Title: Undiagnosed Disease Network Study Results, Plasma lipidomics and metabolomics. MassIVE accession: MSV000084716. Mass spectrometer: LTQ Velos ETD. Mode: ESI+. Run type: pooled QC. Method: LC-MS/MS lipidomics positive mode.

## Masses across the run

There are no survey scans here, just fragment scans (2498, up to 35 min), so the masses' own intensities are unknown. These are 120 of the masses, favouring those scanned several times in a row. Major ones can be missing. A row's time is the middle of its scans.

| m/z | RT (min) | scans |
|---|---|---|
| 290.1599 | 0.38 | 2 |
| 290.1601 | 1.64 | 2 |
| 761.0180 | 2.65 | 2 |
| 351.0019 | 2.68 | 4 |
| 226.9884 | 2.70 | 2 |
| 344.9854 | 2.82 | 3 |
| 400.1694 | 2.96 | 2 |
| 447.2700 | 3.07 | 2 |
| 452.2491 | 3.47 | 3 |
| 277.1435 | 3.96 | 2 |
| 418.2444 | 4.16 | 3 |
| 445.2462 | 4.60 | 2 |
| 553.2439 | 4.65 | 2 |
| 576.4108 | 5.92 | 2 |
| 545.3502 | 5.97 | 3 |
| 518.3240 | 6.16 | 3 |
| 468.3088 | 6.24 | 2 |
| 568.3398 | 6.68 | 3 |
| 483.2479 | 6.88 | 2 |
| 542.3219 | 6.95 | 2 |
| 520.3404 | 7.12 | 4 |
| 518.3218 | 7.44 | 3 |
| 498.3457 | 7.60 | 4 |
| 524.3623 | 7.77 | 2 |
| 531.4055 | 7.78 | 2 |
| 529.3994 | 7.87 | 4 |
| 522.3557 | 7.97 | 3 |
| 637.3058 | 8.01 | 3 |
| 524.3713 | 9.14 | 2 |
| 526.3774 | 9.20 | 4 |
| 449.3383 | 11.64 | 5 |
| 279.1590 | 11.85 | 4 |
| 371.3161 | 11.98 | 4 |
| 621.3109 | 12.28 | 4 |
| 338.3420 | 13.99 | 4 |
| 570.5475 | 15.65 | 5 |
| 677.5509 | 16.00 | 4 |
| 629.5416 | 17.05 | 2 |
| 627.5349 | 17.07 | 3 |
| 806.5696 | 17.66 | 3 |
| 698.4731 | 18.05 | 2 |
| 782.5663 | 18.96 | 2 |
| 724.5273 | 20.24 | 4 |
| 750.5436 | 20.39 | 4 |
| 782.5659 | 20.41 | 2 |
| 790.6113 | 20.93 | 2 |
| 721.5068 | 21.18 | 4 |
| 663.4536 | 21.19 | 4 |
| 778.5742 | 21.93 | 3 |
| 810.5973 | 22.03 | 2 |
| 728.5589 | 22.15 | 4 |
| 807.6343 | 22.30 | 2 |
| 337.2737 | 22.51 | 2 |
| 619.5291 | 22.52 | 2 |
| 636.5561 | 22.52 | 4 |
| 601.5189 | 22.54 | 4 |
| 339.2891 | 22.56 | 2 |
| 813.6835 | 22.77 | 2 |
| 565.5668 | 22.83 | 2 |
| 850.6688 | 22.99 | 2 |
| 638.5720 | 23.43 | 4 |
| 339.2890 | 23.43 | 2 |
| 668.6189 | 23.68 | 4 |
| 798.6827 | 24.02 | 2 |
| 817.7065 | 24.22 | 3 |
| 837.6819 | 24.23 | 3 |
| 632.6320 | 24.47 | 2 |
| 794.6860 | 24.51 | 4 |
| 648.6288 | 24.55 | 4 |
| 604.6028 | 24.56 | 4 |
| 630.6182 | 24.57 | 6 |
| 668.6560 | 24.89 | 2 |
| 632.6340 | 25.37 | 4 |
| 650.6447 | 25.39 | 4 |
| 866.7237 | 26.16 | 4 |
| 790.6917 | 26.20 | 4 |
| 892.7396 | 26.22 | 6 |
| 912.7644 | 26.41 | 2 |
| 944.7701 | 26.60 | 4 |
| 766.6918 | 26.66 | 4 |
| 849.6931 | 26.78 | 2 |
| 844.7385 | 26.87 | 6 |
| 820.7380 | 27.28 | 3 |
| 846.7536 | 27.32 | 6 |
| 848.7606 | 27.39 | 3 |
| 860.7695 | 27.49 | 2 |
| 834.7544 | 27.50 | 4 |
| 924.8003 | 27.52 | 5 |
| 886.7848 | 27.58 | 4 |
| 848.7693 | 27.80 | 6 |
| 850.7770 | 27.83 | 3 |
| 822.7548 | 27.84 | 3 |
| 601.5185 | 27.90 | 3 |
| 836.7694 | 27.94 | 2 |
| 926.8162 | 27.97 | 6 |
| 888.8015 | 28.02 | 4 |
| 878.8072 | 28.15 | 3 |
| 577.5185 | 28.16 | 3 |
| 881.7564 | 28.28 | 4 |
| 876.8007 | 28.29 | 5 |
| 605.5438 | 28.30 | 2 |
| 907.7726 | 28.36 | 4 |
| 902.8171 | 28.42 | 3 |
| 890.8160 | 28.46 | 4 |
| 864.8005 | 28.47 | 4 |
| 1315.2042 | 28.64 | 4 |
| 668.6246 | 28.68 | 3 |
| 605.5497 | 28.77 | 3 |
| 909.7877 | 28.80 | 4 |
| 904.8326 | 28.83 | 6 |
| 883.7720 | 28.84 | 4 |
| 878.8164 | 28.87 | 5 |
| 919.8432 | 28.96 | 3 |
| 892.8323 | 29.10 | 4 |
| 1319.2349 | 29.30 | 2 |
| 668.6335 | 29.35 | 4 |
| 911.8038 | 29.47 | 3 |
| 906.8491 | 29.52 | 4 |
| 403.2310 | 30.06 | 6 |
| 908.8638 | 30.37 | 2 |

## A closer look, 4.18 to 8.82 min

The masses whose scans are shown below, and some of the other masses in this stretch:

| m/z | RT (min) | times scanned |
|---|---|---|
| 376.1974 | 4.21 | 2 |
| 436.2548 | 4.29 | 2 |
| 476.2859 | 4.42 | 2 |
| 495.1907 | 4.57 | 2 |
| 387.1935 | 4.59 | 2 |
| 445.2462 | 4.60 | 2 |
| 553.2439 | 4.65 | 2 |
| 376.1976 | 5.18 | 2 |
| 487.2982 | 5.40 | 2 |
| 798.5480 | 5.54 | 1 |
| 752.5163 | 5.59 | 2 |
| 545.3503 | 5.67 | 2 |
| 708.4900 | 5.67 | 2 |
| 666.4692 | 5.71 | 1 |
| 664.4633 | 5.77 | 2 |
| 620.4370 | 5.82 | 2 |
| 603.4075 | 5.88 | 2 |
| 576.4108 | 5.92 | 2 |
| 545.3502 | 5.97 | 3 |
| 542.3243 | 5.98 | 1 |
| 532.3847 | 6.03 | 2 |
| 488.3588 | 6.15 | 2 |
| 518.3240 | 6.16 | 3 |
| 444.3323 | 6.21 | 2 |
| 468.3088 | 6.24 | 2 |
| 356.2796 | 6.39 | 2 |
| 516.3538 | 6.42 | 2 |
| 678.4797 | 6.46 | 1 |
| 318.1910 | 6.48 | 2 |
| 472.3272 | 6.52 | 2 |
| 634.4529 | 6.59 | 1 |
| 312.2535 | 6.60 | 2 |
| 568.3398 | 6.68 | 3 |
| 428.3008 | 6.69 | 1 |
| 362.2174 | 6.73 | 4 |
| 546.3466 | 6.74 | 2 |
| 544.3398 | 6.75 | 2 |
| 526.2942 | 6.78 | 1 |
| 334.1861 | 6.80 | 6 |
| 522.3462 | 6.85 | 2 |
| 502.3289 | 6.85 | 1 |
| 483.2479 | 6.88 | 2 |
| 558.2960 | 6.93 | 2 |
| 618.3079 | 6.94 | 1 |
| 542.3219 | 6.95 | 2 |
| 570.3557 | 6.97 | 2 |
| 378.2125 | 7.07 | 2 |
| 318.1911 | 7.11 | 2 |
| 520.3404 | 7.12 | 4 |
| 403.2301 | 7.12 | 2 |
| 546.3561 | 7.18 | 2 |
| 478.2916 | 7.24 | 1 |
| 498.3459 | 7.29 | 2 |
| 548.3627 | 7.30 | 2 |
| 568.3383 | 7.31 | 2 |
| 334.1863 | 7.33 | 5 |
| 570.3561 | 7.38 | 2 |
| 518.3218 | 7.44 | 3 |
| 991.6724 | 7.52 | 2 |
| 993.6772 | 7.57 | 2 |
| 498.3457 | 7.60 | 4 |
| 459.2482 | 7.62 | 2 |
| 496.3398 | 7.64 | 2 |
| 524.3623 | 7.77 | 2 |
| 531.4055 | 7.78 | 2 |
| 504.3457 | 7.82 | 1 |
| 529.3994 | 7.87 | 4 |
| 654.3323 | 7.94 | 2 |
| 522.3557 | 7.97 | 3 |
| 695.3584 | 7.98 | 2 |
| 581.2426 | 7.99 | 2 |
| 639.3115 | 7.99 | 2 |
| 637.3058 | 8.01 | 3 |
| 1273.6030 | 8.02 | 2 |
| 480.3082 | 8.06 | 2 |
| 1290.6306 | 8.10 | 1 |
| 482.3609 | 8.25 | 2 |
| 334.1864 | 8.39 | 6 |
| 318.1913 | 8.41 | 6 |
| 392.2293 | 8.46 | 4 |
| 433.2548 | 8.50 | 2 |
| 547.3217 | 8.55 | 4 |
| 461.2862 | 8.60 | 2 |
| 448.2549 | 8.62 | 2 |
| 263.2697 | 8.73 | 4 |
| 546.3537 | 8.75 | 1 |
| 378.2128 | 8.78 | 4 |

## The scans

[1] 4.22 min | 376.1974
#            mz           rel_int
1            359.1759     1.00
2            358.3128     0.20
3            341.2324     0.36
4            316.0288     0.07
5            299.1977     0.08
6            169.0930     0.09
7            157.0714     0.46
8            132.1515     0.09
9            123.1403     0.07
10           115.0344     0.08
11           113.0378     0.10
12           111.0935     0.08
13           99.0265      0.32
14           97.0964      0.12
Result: Ion formula probably C17H30NO8+. This scan alone may not settle the call.

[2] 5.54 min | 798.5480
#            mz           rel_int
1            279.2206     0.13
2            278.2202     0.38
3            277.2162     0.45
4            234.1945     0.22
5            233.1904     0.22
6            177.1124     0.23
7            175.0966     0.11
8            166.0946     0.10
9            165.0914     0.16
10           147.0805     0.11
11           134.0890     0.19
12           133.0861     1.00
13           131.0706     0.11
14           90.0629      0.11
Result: Likely formula C40H74O14 ([M+NH4]+, ion C40H78NO14+). What was isolated is the M+2 isotope of that ion.

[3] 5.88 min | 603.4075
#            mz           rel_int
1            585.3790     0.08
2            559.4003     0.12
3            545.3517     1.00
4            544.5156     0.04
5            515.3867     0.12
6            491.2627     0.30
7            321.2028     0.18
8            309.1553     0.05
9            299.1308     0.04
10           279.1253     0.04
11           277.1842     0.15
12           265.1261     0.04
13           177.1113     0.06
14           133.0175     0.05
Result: Ion formula probably C32H59O10+. This scan alone may not settle the call. Some main peaks are unassigned, so the spectrum may be mixed.

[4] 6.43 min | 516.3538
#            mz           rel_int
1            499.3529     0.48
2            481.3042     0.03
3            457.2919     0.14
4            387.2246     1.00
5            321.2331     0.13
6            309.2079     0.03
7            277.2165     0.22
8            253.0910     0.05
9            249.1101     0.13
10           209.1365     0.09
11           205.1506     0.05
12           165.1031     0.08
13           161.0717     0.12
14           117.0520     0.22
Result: The ion is C27H50NO8+. Class: Benzene and substituted derivatives. This scan alone may not settle the call.
Fragment ions:
  499.3529 C27H49NO7+•
  387.2246 C19H33NO7+•
  277.2165 C18H29O2+
  253.0910 C9H17O8+

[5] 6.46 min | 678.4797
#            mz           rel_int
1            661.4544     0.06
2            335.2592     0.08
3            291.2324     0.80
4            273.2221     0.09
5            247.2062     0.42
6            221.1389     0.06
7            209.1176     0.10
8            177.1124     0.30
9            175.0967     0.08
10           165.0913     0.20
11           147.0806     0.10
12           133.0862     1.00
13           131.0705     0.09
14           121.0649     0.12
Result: [M+NH4]+ of C35H64O11; a weak lead is CCCCCCCCCc1ccc(OCCOCCOCCOCCOCCOCCOCCOCCOCCOCCO)cc1 or something close to it. Class: Phenol ethers.
Fragment ions:
  661.4544 C35H65O11+
  335.2592 C21H35O3+
  291.2324 C19H31O2+
  273.2221 C19H29O+
  247.2062 C17H27O+
  221.1389 C10H21O5+
  209.1176 C12H17O3+
  177.1124 C8H17O4+
  175.0967 C8H15O4+
  165.0913 C10H13O2+
  147.0806 C10H11O+
  133.0862 C6H13O3+
  131.0705 C6H11O3+
  121.0649 C8H9O+
Candidates for C35H64O11 [M+NH4]+, with the chance of each:
  CCCCCCCCCc1ccc(OCCOCCOCCOCCOCCOCCOCCOCCOCCOCCO)cc1: 0.34
  CC(C)CC(C)CC(C)c1ccc(OCCOCCOCCOCCOCCOCCOCCOCCOCCOCCO)cc1: 0.06
  CCC(C)CCC(CC)c1ccc(OCCOCCOCCOCCOCCOCCOCCOCCOCCOCCO)cc1: 0.06
  CCCCCCC(C)(C)c1ccc(OCCOCCOCCOCCOCCOCCOCCOCCOCCOCCO)cc1: 0.04
  CC(C)CCCCCCc1ccc(OCCOCCOCCOCCOCCOCCOCCOCCOCCOCCO)cc1: 0.03
  none of these: 0.47

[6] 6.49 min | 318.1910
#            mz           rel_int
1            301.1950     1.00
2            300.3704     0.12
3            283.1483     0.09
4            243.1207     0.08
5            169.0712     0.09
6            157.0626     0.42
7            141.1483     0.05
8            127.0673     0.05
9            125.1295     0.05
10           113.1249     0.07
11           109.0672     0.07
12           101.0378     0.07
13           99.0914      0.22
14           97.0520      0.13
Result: The ion is C15H28NO6+. This scan alone may not settle the call.

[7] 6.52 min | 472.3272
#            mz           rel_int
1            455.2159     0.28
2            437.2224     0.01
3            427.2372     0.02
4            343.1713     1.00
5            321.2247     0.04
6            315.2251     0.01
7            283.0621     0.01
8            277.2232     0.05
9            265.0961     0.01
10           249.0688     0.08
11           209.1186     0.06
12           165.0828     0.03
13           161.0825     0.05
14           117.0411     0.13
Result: The ion is C25H46NO7+. This scan alone may not settle the call. Some main peaks are unassigned, so the spectrum may be mixed.

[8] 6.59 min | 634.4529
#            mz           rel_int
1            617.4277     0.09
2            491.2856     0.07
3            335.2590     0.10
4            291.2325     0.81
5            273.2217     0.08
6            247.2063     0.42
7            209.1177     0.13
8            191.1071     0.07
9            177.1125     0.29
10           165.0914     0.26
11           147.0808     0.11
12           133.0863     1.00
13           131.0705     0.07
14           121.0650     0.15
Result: Tentatively Nonoxynol-9, CCCCCCCCCc1ccc(OCCOCCOCCOCCOCCOCCOCCOCCOCCO)cc1 (C33H60O10, [M+NH4]+). Class: Phenol ethers.
Fragment ions:
  617.4277 C33H61O10+
  491.2856 C24H43O10+
  335.2590 C21H35O3+
  291.2325 C19H31O2+
  273.2217 C19H29O+
  247.2063 C17H27O+
  209.1177 C12H17O3+
  191.1071 C12H15O2+
  177.1125 C8H17O4+
  165.0914 C10H13O2+
  147.0808 C10H11O+
  133.0863 C6H13O3+
  131.0705 C6H11O3+
  121.0650 C8H9O+
Candidates for C33H60O10 [M+NH4]+, with the chance of each:
  Nonoxynol-9, CCCCCCCCCc1ccc(OCCOCCOCCOCCOCCOCCOCCOCCOCCO)cc1: 0.52
  CCC(C)CCC(CC)c1ccc(OCCOCCOCCOCCOCCOCCOCCOCCOCCO)cc1: 0.07
  CCC(C)CC(C)(CC)c1ccc(OCCOCCOCCOCCOCCOCCOCCOCCOCCO)cc1: 0.06
  CCCCCCC(C)(C)c1ccc(OCCOCCOCCOCCOCCOCCOCCOCCOCCO)cc1: 0.05
  none of these: 0.30

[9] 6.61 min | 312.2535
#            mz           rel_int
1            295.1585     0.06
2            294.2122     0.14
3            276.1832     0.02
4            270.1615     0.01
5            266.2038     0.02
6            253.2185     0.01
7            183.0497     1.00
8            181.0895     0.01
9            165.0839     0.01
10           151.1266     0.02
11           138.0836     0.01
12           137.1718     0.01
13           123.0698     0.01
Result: The ion is C18H34NO3+. This scan alone may not settle the call. Some main peaks are unassigned, so the spectrum may be mixed.

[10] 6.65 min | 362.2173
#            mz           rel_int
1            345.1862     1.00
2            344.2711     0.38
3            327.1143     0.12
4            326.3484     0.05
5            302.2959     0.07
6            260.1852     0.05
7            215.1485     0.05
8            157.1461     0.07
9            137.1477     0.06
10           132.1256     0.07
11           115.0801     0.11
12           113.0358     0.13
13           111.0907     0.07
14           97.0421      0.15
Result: The ion is C17H32NO7+. This scan alone may not settle the call.

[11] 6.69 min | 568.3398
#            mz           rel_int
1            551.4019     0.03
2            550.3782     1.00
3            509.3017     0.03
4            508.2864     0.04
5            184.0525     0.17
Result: The ion is C30H51NO7P+. This scan alone may not settle the call. Some main peaks are unassigned, so the spectrum may be mixed.

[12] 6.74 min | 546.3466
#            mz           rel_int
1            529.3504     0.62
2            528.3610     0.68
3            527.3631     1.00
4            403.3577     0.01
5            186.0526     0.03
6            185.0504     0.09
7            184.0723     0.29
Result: Ion formula probably C28H51NO7P+. What was isolated is the M+2 isotope of that ion.

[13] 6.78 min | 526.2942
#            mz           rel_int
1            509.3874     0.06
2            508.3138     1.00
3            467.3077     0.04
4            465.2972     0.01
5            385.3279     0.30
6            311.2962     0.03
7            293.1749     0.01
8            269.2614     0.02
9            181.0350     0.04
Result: Ion formula probably C30H36N7O2+. This scan alone may not settle the call.

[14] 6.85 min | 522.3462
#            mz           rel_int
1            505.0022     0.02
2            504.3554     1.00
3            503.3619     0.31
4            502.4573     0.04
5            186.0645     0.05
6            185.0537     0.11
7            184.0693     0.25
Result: The ion is C26H51NO7P+. What was isolated is the M+2 isotope of that ion.

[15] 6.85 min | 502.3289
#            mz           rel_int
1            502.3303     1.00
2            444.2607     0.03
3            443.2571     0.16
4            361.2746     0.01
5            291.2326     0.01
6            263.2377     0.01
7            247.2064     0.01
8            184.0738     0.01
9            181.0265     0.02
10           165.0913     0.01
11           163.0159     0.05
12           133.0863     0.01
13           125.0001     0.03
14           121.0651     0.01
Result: Ion formula probably C26H49NO6P+.
Fragment ions:
  502.3303 C26H49NO6P+ (precursor)
  443.2571 C23H40O6P+
  361.2746 C23H37O3+
  291.2326 C19H31O2+
  184.0738 C5H15NO4P+
  181.0265 C5H10O5P+
  165.0913 C10H13O2+
  163.0159 C5H8O4P+
  125.0001 C2H6O4P+

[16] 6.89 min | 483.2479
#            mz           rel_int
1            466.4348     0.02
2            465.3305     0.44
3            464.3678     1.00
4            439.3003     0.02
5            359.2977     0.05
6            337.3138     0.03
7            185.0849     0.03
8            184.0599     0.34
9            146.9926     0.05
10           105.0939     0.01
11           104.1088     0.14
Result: Ion formula probably C23H41NaO7P+. Another ion of the same compound would help confirm this. Some main peaks are unassigned, so the spectrum may be mixed.

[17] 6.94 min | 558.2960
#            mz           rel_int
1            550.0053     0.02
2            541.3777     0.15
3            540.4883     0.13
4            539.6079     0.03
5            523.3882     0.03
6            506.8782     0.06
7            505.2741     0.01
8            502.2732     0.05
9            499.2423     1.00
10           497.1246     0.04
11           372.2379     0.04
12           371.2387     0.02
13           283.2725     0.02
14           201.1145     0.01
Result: The ion is C26H50KNO7P+. Another ion of the same compound would help confirm this.

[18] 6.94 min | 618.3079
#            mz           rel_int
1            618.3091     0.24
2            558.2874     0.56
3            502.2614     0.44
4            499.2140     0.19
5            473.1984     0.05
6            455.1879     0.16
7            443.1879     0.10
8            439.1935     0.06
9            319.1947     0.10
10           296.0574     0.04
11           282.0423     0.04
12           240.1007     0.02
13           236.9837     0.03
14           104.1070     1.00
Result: Losses from the precursor: C2H4O2 to 558.2874. Fragments with one fitting formula: 104.1070 C5H14NO+. Commonly read as 104.1070 (choline), though other structures fit. No confident formula. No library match.

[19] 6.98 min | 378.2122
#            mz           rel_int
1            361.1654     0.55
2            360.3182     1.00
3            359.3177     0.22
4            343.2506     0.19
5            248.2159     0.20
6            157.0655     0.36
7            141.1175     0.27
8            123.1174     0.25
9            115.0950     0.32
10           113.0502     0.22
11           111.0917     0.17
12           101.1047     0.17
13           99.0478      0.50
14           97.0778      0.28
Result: Ion formula probably C17H32NO8+. This scan alone may not settle the call.

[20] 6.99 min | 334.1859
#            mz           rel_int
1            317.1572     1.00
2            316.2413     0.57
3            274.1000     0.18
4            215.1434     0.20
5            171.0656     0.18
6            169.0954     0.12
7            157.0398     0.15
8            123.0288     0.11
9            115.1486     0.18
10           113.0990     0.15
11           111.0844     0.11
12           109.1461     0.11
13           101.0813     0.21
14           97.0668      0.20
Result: The ion is C15H28NO7+. This scan alone may not settle the call.

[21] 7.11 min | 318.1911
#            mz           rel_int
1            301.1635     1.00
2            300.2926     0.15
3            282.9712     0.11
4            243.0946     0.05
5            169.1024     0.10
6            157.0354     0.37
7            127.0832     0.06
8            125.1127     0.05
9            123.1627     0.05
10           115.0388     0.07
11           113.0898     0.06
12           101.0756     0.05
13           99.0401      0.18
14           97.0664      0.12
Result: The ion is C15H28NO6+. This scan alone may not settle the call.

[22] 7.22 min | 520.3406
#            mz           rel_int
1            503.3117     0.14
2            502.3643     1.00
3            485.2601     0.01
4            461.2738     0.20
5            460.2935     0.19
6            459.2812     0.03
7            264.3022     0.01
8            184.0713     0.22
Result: The ion is C26H51NO7P+. This scan alone may not settle the call. Some main peaks are unassigned, so the spectrum may be mixed.

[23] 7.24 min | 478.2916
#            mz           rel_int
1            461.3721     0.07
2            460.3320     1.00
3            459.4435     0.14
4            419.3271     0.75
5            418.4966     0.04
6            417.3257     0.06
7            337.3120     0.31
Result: Ion formula probably C23H45NO7P+. This scan alone may not settle the call.

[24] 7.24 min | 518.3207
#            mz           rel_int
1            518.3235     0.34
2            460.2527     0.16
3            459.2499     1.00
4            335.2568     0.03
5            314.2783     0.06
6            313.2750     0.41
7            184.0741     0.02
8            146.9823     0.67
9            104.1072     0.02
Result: Tentatively the lipid LPC 16:0 (C24H50NO7P, [M+Na]+).
Fragment ions:
  518.3235 C24H50NNaO7P+ (precursor)
  459.2499 C21H41NaO7P+
  313.2750 C19H37O3+
  146.9823 C2H5NaO4P+

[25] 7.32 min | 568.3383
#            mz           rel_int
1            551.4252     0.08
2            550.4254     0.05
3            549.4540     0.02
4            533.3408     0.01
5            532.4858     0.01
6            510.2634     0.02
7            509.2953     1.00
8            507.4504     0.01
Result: The ion is C28H52NNaO7P+. This scan alone may not settle the call.

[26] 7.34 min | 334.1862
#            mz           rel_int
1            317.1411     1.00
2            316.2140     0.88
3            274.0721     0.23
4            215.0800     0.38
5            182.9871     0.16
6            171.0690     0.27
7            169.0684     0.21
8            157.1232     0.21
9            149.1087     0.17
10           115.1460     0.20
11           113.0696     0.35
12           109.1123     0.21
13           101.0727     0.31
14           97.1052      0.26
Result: The ion is C15H28NO7+. This scan alone may not settle the call.

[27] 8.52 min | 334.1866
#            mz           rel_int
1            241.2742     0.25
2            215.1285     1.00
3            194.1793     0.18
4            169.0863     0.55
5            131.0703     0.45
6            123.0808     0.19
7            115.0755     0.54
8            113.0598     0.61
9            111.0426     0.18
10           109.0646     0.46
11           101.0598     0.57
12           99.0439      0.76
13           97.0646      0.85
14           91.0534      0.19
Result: Ion formula probably C15H28NO7+. The call may need more than this one scan.
Fragment ions:
  215.1285 C11H19O4+
  169.0863 C9H13O3+
  131.0703 C6H11O3+
  123.0808 C8H11O+
  115.0755 C6H11O2+
  113.0598 C6H9O2+
  109.0646 C7H9O+
  101.0598 C5H9O2+
  99.0439 C5H7O2+
  97.0646 C6H9O+
  91.0534 C7H7+

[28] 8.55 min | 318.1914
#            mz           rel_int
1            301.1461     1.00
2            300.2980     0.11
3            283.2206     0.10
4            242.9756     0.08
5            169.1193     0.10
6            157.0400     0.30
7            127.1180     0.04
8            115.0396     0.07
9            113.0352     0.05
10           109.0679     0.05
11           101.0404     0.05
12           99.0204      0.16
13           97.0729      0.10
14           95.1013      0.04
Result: The ion is C15H28NO6+. This scan alone may not settle the call. Some main peaks are unassigned, so the spectrum may be mixed.

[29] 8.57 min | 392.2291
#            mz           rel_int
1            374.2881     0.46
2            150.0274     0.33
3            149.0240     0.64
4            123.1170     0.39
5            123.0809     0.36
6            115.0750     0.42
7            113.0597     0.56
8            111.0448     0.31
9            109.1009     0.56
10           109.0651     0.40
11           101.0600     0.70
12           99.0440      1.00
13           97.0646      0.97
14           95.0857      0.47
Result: Ion formula probably C18H34NO8+. This scan alone may not settle the call.
Fragment ions:
  149.0240 C8H5O3+
  123.1170 C9H15+
  123.0809 C8H11O+
  115.0750 C6H11O2+
  113.0597 C6H9O2+
  111.0448 C6H7O2+
  109.1009 C8H13+
  109.0651 C7H9O+
  101.0600 C5H9O2+
  99.0440 C5H7O2+
  97.0646 C6H9O+
  95.0857 C7H11+

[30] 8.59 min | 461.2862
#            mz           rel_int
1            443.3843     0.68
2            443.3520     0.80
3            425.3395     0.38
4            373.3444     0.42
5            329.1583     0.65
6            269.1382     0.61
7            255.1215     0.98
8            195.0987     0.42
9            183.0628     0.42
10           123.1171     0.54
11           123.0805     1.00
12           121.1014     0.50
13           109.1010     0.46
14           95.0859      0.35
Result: Fragments with one fitting formula: 123.1171 C9H15+, 123.0805 C8H11O+, 121.1014 C9H13+, 109.1010 C8H13+, 95.0859 C7H11+. No confident formula. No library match.

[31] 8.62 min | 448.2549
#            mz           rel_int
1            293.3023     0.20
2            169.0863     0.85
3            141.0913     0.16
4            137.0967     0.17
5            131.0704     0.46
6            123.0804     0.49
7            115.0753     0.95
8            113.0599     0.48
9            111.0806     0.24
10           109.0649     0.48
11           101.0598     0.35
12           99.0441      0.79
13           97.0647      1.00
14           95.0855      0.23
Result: Ion formula probably C21H38NO9+.
Fragment ions:
  169.0863 C9H13O3+
  141.0913 C8H13O2+
  137.0967 C9H13O+
  131.0704 C6H11O3+
  123.0804 C8H11O+
  115.0753 C6H11O2+
  113.0599 C6H9O2+
  111.0806 C7H11O+
  109.0649 C7H9O+
  101.0598 C5H9O2+
  99.0441 C5H7O2+
  97.0647 C6H9O+
  95.0855 C7H11+

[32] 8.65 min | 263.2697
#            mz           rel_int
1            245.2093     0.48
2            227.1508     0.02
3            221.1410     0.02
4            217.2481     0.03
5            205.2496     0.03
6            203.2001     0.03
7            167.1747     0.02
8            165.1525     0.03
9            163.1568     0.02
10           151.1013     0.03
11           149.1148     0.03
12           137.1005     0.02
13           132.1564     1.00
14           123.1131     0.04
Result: Ion formula probably C14H35N2O2+. This scan alone may not settle the call. Some main peaks are unassigned, so the spectrum may be mixed.

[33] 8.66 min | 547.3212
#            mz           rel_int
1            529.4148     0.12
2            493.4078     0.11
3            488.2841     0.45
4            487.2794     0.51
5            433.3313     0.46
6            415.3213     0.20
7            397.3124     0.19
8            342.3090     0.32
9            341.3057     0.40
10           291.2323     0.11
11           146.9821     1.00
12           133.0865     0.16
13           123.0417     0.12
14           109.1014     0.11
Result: Fragments with one fitting formula: 133.0865 C6H13O3+, 109.1014 C8H13+. Commonly read as 133.0865 (polyethylene glycol unit), though other structures fit. No confident formula. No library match.

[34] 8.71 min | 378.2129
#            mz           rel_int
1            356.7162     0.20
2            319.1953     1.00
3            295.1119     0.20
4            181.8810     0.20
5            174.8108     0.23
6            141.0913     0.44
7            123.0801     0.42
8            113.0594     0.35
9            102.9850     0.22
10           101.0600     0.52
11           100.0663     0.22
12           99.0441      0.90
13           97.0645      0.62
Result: Likely formula C17H28O8 ([M+NH4]+, ion C17H32NO8+). This scan alone may not settle the call.
Fragment ions:
  141.0913 C8H13O2+
  123.0801 C8H11O+
  113.0594 C6H9O2+
  101.0600 C5H9O2+
  99.0441 C5H7O2+
  97.0645 C6H9O+

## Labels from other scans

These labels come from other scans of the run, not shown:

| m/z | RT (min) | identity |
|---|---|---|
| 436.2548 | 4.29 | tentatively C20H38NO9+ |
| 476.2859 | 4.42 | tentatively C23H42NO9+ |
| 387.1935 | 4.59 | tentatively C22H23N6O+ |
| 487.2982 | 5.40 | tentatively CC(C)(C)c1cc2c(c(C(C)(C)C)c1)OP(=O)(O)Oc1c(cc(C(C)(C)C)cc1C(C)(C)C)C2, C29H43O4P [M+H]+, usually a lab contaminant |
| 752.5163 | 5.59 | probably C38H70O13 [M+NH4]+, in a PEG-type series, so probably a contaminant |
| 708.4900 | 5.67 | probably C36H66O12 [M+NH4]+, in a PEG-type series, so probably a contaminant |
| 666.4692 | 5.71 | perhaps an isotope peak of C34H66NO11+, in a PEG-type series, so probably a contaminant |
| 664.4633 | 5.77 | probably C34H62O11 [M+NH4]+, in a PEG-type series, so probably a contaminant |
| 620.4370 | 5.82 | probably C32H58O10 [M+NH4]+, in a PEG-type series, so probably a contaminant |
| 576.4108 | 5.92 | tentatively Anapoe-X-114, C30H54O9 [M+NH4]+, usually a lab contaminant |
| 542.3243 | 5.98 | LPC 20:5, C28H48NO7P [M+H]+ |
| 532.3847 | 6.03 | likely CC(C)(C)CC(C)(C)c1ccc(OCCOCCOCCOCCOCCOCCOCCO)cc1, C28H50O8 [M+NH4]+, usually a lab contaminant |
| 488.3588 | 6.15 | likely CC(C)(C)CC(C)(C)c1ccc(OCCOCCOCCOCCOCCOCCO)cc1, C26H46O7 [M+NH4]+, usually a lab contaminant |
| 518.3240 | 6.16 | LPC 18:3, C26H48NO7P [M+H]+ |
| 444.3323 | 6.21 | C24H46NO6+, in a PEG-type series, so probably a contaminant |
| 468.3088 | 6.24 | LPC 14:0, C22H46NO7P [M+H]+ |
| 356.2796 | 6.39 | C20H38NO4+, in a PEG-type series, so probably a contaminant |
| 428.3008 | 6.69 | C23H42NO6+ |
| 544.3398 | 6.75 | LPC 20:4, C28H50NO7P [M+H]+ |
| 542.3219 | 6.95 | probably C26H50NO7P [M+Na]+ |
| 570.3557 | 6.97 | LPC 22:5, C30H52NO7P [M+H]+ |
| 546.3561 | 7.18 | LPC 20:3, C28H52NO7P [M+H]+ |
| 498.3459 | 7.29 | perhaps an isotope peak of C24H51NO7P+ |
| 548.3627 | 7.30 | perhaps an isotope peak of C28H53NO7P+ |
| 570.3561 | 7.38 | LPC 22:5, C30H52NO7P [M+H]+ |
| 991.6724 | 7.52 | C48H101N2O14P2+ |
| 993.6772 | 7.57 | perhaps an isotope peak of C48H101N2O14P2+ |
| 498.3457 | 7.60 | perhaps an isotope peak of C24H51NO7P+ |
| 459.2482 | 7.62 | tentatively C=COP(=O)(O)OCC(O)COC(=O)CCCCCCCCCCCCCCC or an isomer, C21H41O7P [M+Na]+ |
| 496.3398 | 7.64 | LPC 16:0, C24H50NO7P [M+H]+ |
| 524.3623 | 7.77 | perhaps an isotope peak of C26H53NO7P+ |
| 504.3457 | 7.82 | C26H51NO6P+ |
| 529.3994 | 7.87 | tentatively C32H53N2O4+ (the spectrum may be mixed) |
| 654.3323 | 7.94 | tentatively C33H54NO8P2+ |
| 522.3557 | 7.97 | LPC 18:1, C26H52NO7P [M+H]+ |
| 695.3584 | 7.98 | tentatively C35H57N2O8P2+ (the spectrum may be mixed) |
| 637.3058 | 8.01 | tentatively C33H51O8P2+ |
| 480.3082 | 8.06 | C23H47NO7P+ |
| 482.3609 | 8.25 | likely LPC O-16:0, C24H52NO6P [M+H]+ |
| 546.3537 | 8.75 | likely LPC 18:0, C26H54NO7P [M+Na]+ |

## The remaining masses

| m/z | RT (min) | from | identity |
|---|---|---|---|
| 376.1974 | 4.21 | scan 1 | tentatively C17H30NO8+ |
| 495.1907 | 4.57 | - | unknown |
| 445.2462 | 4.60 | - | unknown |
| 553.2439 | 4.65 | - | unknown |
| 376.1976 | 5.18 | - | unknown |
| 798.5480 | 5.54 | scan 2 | perhaps an isotope peak of C40H78NO14+ |
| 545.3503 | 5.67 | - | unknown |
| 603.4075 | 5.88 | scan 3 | tentatively C32H59O10+ (the spectrum may be mixed) |
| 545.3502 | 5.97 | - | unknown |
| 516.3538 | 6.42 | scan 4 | probably C27H50NO8+ |
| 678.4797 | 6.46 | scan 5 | tentatively CCCCCCCCCc1ccc(OCCOCCOCCOCCOCCOCCOCCOCCOCCOCCO)cc1 or an isomer, C35H64O11 [M+NH4]+, usually a lab contaminant |
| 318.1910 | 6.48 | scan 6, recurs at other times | probably C15H28NO6+ (perhaps background, or a peak's tail) |
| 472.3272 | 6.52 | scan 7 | probably C25H46NO7+ (the spectrum may be mixed) |
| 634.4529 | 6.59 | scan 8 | tentatively Nonoxynol-9, C33H60O10 [M+NH4]+, usually a lab contaminant |
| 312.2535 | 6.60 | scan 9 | probably C18H34NO3+ (the spectrum may be mixed), in a PEG-type series, so probably a contaminant |
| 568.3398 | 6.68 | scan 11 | probably C30H51NO7P+ (the spectrum may be mixed) |
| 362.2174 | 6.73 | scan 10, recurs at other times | probably C17H32NO7+ (perhaps background, or a peak's tail) |
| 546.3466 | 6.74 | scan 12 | perhaps an isotope peak of C28H51NO7P+ |
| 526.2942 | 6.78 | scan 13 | tentatively C30H36N7O2+ |
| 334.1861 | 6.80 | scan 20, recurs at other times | probably C15H28NO7+ (perhaps background, or a peak's tail) |
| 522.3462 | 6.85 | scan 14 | perhaps an isotope peak of C26H51NO7P+ |
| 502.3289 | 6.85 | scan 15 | tentatively C26H49NO6P+ |
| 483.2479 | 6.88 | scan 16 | tentatively C23H41NaO7P+ (the spectrum may be mixed) |
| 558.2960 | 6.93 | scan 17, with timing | probably [M+K]+ of the molecule that gives 542.3219 (C26H50NO7P) |
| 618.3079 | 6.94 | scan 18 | unknown |
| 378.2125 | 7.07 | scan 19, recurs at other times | tentatively C17H32NO8+ (perhaps background, or a peak's tail) |
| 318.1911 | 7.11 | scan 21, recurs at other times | probably C15H28NO6+ (perhaps background, or a peak's tail) |
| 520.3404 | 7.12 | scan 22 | probably C26H51NO7P+ (the spectrum may be mixed) |
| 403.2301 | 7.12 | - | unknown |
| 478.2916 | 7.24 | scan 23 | tentatively C23H45NO7P+ |
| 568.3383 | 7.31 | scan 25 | probably C28H52NNaO7P+ |
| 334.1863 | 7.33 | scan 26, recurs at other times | probably C15H28NO7+ (perhaps background, or a peak's tail) |
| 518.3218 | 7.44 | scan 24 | tentatively LPC 16:0, C24H50NO7P [M+Na]+ |
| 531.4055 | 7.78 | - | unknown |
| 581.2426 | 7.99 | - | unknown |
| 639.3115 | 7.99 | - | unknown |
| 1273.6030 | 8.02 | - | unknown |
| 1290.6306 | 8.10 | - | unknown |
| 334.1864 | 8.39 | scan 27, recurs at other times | tentatively C15H28NO7+ (perhaps background, or a peak's tail) |
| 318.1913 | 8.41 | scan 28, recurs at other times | probably C15H28NO6+ (the spectrum may be mixed) (perhaps background, or a peak's tail) |
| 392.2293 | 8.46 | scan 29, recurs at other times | tentatively C18H34NO8+ (perhaps background, or a peak's tail) |
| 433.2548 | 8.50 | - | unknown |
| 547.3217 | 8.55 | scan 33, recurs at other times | unknown (perhaps background, or a peak's tail) |
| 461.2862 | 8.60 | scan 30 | unknown |
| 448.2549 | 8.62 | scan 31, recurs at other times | tentatively C21H38NO9+ (perhaps background, or a peak's tail) |
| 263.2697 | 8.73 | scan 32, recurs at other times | tentatively C14H35N2O2+ (the spectrum may be mixed) (perhaps background, or a peak's tail) |
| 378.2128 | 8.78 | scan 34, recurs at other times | probably C17H28O8 [M+NH4]+ (perhaps background, or a peak's tail) |

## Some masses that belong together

- At 6.95 min, 2 masses probably come from one molecule, C26H50NO7P: 542.3219 [M+Na]+ and 558.2960 [M+K]+.